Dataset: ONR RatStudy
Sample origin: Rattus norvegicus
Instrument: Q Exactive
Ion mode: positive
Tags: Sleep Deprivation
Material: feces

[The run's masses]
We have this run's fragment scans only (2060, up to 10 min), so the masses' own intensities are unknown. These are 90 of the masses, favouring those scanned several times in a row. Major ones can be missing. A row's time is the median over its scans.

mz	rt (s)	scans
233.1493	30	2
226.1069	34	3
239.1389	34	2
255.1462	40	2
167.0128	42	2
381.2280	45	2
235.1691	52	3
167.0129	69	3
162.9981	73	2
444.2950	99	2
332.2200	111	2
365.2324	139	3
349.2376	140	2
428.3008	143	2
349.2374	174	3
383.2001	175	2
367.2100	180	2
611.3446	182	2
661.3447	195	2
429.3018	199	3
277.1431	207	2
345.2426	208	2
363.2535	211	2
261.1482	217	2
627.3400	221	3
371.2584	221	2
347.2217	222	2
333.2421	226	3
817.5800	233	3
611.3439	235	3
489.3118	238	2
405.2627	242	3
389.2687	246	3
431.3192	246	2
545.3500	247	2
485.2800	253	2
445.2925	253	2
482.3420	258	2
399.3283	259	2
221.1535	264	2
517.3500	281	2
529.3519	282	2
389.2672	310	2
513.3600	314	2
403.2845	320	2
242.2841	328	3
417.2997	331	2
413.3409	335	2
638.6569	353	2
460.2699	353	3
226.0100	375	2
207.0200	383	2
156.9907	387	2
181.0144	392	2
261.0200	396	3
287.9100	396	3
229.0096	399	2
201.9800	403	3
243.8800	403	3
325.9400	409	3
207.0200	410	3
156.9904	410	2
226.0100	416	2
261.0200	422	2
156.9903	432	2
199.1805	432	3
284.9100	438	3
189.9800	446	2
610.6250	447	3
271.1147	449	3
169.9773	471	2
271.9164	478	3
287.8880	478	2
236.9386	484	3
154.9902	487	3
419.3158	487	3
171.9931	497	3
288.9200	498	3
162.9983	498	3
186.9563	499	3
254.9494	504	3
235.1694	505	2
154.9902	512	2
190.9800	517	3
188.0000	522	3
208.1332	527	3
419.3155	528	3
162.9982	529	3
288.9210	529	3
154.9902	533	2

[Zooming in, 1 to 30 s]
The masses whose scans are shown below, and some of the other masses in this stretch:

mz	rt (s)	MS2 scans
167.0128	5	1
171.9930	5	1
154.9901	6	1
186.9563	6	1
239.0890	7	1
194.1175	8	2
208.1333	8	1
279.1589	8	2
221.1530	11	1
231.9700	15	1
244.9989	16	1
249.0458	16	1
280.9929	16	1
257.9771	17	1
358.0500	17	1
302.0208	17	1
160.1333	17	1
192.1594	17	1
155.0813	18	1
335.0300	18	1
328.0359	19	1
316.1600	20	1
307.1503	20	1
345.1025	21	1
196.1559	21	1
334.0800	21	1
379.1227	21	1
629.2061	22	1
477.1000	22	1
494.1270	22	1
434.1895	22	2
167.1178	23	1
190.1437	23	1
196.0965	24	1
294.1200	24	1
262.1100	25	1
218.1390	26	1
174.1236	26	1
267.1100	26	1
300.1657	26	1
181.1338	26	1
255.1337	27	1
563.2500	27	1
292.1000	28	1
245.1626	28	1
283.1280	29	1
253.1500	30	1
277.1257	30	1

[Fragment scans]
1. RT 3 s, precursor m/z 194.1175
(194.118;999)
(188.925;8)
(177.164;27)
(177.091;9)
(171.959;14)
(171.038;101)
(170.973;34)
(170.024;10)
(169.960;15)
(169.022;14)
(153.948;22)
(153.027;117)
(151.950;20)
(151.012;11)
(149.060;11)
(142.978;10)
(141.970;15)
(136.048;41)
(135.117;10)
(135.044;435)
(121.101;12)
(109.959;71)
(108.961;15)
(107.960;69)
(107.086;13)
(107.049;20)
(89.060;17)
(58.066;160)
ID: C11H16NO2+; most likely C11H15NO2 as [M+H]+. No structure assigned.
Possible structures for C11H15NO2 [M+H]+ (probability): Butyl 4-aminobenzoate, CCCCOC(=O)c1ccc(N)cc1 0.10; CNC(C)Cc1cccc(C(=O)O)c1 (in silico) 0.03; not listed 0.87

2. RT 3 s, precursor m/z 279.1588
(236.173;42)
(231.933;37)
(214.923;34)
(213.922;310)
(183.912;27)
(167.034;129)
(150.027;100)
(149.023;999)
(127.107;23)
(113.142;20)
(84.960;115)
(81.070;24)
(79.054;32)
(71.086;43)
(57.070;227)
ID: C16H23O4+; most likely C16H22O4 as [M+H]+. No structure assigned. Class: Benzene and substituted derivatives.

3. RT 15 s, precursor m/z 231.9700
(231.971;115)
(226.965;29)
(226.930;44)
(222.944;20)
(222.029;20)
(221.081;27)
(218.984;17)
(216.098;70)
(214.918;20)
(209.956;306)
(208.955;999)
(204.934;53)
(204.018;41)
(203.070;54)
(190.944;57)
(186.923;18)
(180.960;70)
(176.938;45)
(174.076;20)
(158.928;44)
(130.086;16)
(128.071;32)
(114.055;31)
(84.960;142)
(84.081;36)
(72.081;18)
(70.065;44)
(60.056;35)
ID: Reads as inorganic or metal-containing ion.

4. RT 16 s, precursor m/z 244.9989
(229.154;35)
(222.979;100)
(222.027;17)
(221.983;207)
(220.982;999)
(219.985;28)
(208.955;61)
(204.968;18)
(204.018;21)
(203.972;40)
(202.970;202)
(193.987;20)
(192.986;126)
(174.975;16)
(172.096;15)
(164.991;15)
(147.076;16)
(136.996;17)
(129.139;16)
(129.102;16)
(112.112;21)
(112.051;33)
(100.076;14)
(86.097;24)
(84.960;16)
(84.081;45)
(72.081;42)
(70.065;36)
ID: Reads as inorganic or metal-containing ion.

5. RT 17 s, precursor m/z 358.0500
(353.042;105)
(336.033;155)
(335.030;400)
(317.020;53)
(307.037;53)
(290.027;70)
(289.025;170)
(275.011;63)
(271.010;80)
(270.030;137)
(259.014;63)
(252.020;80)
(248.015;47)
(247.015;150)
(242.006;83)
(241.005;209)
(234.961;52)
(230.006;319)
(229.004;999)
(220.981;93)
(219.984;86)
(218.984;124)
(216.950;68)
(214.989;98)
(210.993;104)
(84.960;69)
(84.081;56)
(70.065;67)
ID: Reads as metal adduct ion.

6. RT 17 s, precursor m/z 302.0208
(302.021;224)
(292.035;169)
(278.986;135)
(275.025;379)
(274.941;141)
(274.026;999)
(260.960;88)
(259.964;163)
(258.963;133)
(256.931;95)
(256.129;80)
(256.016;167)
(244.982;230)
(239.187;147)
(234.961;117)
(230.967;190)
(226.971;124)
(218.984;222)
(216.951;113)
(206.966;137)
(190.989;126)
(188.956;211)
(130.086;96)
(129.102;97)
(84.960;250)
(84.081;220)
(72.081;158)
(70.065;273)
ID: Mass differences fit CO to 274.026, CH2O2 to 256.016. By mass alone: 84.081 C5H10N+, 72.081 C4H10N+, 70.065 C4H8N+. Possible markers: 84.081 (lysine or pipecolate immonium), 70.065 (proline immonium).

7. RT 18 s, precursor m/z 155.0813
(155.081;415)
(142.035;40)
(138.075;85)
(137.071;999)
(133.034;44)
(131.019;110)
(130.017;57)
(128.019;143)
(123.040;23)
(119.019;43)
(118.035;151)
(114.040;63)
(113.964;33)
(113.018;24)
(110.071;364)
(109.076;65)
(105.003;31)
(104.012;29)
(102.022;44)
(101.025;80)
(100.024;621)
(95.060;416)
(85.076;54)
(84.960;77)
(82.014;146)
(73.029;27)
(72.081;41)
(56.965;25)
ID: C7H11N2O2+; most likely C7H10N2O2 as [M+H]+. No structure assigned.

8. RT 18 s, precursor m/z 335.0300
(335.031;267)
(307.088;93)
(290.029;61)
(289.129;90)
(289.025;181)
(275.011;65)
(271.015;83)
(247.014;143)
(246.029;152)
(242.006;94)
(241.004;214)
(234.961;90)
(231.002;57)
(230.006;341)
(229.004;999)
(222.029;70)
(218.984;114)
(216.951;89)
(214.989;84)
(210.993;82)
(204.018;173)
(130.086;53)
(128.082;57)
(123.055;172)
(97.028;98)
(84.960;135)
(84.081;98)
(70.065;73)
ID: Reads as metal adduct ion.

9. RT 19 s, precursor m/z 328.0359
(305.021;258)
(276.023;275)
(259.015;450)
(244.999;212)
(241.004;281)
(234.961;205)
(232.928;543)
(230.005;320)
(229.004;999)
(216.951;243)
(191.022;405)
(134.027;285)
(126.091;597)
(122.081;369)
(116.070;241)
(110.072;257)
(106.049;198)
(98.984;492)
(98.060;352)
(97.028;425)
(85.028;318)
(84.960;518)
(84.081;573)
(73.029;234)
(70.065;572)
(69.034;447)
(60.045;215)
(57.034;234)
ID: By mass alone: 122.081 C4H12NO3+, 116.070 C5H10NO2+, 85.028 C4H5O2+, 84.081 C5H10N+, 70.065 C4H8N+. Possible markers: 84.081 (lysine or pipecolate immonium), 70.065 (proline immonium).

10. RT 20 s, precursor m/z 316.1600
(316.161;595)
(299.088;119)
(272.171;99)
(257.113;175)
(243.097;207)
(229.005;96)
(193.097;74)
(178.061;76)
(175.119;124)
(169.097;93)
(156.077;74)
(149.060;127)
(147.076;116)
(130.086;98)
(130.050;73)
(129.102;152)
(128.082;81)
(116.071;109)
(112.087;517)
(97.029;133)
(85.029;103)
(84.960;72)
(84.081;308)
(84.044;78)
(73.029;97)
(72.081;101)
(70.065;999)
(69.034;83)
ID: Tentative composition C12H22N5O5+.

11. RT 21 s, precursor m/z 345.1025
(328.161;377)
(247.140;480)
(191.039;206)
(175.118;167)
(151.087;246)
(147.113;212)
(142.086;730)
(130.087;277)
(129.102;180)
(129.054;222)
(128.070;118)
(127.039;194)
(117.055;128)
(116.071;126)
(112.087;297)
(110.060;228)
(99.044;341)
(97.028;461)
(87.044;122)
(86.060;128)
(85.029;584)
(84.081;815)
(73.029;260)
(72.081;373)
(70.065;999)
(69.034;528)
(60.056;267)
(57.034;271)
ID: By mass alone: 85.029 C4H5O2+, 84.081 C5H10N+, 72.081 C4H10N+, 70.065 C4H8N+, 69.034 C4H5O+. Possible markers: 84.081 (lysine or pipecolate immonium), 70.065 (proline immonium).

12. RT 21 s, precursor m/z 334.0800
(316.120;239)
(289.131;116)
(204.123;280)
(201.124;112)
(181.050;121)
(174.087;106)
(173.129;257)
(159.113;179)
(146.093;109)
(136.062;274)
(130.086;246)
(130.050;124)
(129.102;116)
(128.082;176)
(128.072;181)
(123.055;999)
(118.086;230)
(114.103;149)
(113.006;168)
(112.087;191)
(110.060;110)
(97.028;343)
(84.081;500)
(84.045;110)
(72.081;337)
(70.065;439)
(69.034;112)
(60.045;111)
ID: Candidate ion formulas, none certain: C11H17N3O7P+, score 0.26. By mass alone: 128.072 C6H10NO2+, 118.086 C5H12NO2+, 84.081 C5H10N+, 72.081 C4H10N+, 70.065 C4H8N+. Possible markers: 84.081 (lysine or pipecolate immonium), 70.065 (proline immonium).

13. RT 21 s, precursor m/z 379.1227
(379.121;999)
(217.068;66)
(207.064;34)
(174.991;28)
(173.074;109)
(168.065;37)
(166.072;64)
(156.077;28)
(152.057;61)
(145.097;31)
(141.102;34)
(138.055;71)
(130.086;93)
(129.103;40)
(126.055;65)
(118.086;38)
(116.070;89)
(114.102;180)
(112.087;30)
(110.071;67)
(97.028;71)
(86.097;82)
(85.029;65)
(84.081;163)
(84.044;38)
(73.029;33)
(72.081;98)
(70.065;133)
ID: Candidate ion formulas, none certain: C20H19N4O2S+, score 0.16. By mass alone: 116.070 C5H10NO2+, 86.097 C5H12N+, 84.081 C5H10N+, 72.081 C4H10N+, 70.065 C4H8N+. Possible markers: 86.097 (leucine or isoleucine immonium), 84.081 (lysine or pipecolate immonium), 70.065 (proline immonium).

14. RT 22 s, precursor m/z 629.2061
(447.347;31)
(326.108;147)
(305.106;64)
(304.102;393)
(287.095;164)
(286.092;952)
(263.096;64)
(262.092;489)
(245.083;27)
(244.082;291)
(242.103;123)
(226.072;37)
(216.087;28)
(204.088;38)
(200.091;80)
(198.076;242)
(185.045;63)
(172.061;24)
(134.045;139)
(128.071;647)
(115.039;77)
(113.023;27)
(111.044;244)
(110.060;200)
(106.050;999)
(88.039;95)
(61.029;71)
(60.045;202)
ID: By mass alone: 115.039 C5H7O3+, 106.050 C3H8NO3+, 88.039 C3H6NO2+, 61.029 C2H5O2+, 60.045 C2H6NO+.

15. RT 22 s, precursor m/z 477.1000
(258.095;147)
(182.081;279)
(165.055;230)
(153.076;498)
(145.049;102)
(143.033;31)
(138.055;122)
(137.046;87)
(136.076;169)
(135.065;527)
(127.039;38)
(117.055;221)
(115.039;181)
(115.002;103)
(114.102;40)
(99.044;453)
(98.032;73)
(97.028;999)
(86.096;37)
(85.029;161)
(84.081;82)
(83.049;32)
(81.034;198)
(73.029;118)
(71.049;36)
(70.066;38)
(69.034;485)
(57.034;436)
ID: Candidate ion formulas, none certain: C17H21N2O14+, score 0.11. By mass alone: 136.076 C8H10NO+, 117.055 C5H9O3+, 115.039 C5H7O3+, 69.034 C4H5O+, 57.034 C3H5O+. Possible markers: 136.076 (tyrosine immonium).

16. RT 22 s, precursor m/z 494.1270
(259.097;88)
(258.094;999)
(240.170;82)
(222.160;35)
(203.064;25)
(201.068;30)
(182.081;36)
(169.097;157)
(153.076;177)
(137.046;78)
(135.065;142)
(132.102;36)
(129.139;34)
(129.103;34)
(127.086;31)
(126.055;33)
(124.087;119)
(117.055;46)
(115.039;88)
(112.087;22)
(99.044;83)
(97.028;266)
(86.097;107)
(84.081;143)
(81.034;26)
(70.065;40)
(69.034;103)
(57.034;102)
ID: By mass alone: 115.039 C5H7O3+, 86.097 C5H12N+, 84.081 C5H10N+, 69.034 C4H5O+, 57.034 C3H5O+.

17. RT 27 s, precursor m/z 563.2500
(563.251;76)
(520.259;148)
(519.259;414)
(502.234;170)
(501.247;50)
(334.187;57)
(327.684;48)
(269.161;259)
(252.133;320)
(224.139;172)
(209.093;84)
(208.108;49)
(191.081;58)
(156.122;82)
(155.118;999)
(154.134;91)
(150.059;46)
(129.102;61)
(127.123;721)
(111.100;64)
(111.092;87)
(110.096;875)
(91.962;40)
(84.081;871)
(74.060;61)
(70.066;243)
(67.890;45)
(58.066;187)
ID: Mass differences fit CO2 to 519.259. By mass alone: 127.123 C7H15N2+, 110.096 C7H12N+, 84.081 C5H10N+, 70.066 C4H8N+, 58.066 C3H8N+. Possible markers: 84.081 (lysine or pipecolate immonium), 70.066 (proline immonium).

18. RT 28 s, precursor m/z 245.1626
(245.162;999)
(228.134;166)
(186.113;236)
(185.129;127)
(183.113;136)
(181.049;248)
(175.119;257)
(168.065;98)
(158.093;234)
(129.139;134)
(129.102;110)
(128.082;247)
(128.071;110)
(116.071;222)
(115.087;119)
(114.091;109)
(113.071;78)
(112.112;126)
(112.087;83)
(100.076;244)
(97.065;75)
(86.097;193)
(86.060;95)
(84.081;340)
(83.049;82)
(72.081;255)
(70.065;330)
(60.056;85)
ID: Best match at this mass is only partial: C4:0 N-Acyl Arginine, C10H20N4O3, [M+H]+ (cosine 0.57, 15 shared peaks). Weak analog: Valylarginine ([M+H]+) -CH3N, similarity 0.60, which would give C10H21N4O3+. By mass alone: 116.071 C5H10NO2+, 86.097 C5H12N+, 84.081 C5H10N+, 72.081 C4H10N+, 70.065 C4H8N+. Possible markers: 86.097 (leucine or isoleucine immonium), 84.081 (lysine or pipecolate immonium), 70.065 (proline immonium).

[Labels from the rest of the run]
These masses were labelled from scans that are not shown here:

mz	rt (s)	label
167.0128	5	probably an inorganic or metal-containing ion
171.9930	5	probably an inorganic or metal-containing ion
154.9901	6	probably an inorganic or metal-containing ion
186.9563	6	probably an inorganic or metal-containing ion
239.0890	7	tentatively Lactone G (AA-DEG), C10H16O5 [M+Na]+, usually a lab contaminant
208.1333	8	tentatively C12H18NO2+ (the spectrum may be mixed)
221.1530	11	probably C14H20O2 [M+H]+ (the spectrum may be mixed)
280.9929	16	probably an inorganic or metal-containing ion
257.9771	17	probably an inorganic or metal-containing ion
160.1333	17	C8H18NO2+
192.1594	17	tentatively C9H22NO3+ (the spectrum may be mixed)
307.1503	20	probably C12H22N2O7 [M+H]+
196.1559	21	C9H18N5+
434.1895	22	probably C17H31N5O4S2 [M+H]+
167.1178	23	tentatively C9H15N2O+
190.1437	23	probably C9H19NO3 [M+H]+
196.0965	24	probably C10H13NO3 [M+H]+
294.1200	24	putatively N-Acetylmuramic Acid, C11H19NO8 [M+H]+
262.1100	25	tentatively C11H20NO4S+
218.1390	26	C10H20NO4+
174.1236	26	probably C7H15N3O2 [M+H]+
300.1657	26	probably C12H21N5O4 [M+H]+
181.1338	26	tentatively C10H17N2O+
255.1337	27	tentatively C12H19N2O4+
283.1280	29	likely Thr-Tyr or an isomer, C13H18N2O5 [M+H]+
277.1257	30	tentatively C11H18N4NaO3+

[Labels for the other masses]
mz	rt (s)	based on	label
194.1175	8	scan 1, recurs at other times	probably C11H15NO2 [M+H]+ (perhaps background, or a peak's tail)
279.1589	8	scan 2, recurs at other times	probably C16H22O4 [M+H]+ (perhaps background, or a peak's tail)
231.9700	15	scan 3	probably an inorganic or metal-containing ion
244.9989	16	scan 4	probably an inorganic or metal-containing ion
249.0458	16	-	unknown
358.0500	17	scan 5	probably a metal adduct ion
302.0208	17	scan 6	unknown
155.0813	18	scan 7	probably C7H10N2O2 [M+H]+
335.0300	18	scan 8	probably a metal adduct ion
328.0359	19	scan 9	unknown
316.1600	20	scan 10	tentatively C12H22N5O5+
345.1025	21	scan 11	unknown
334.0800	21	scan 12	unknown
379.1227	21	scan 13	unknown
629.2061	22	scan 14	unknown
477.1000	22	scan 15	unknown
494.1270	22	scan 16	unknown
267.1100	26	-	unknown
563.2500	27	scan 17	unknown
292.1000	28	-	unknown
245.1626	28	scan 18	unknown
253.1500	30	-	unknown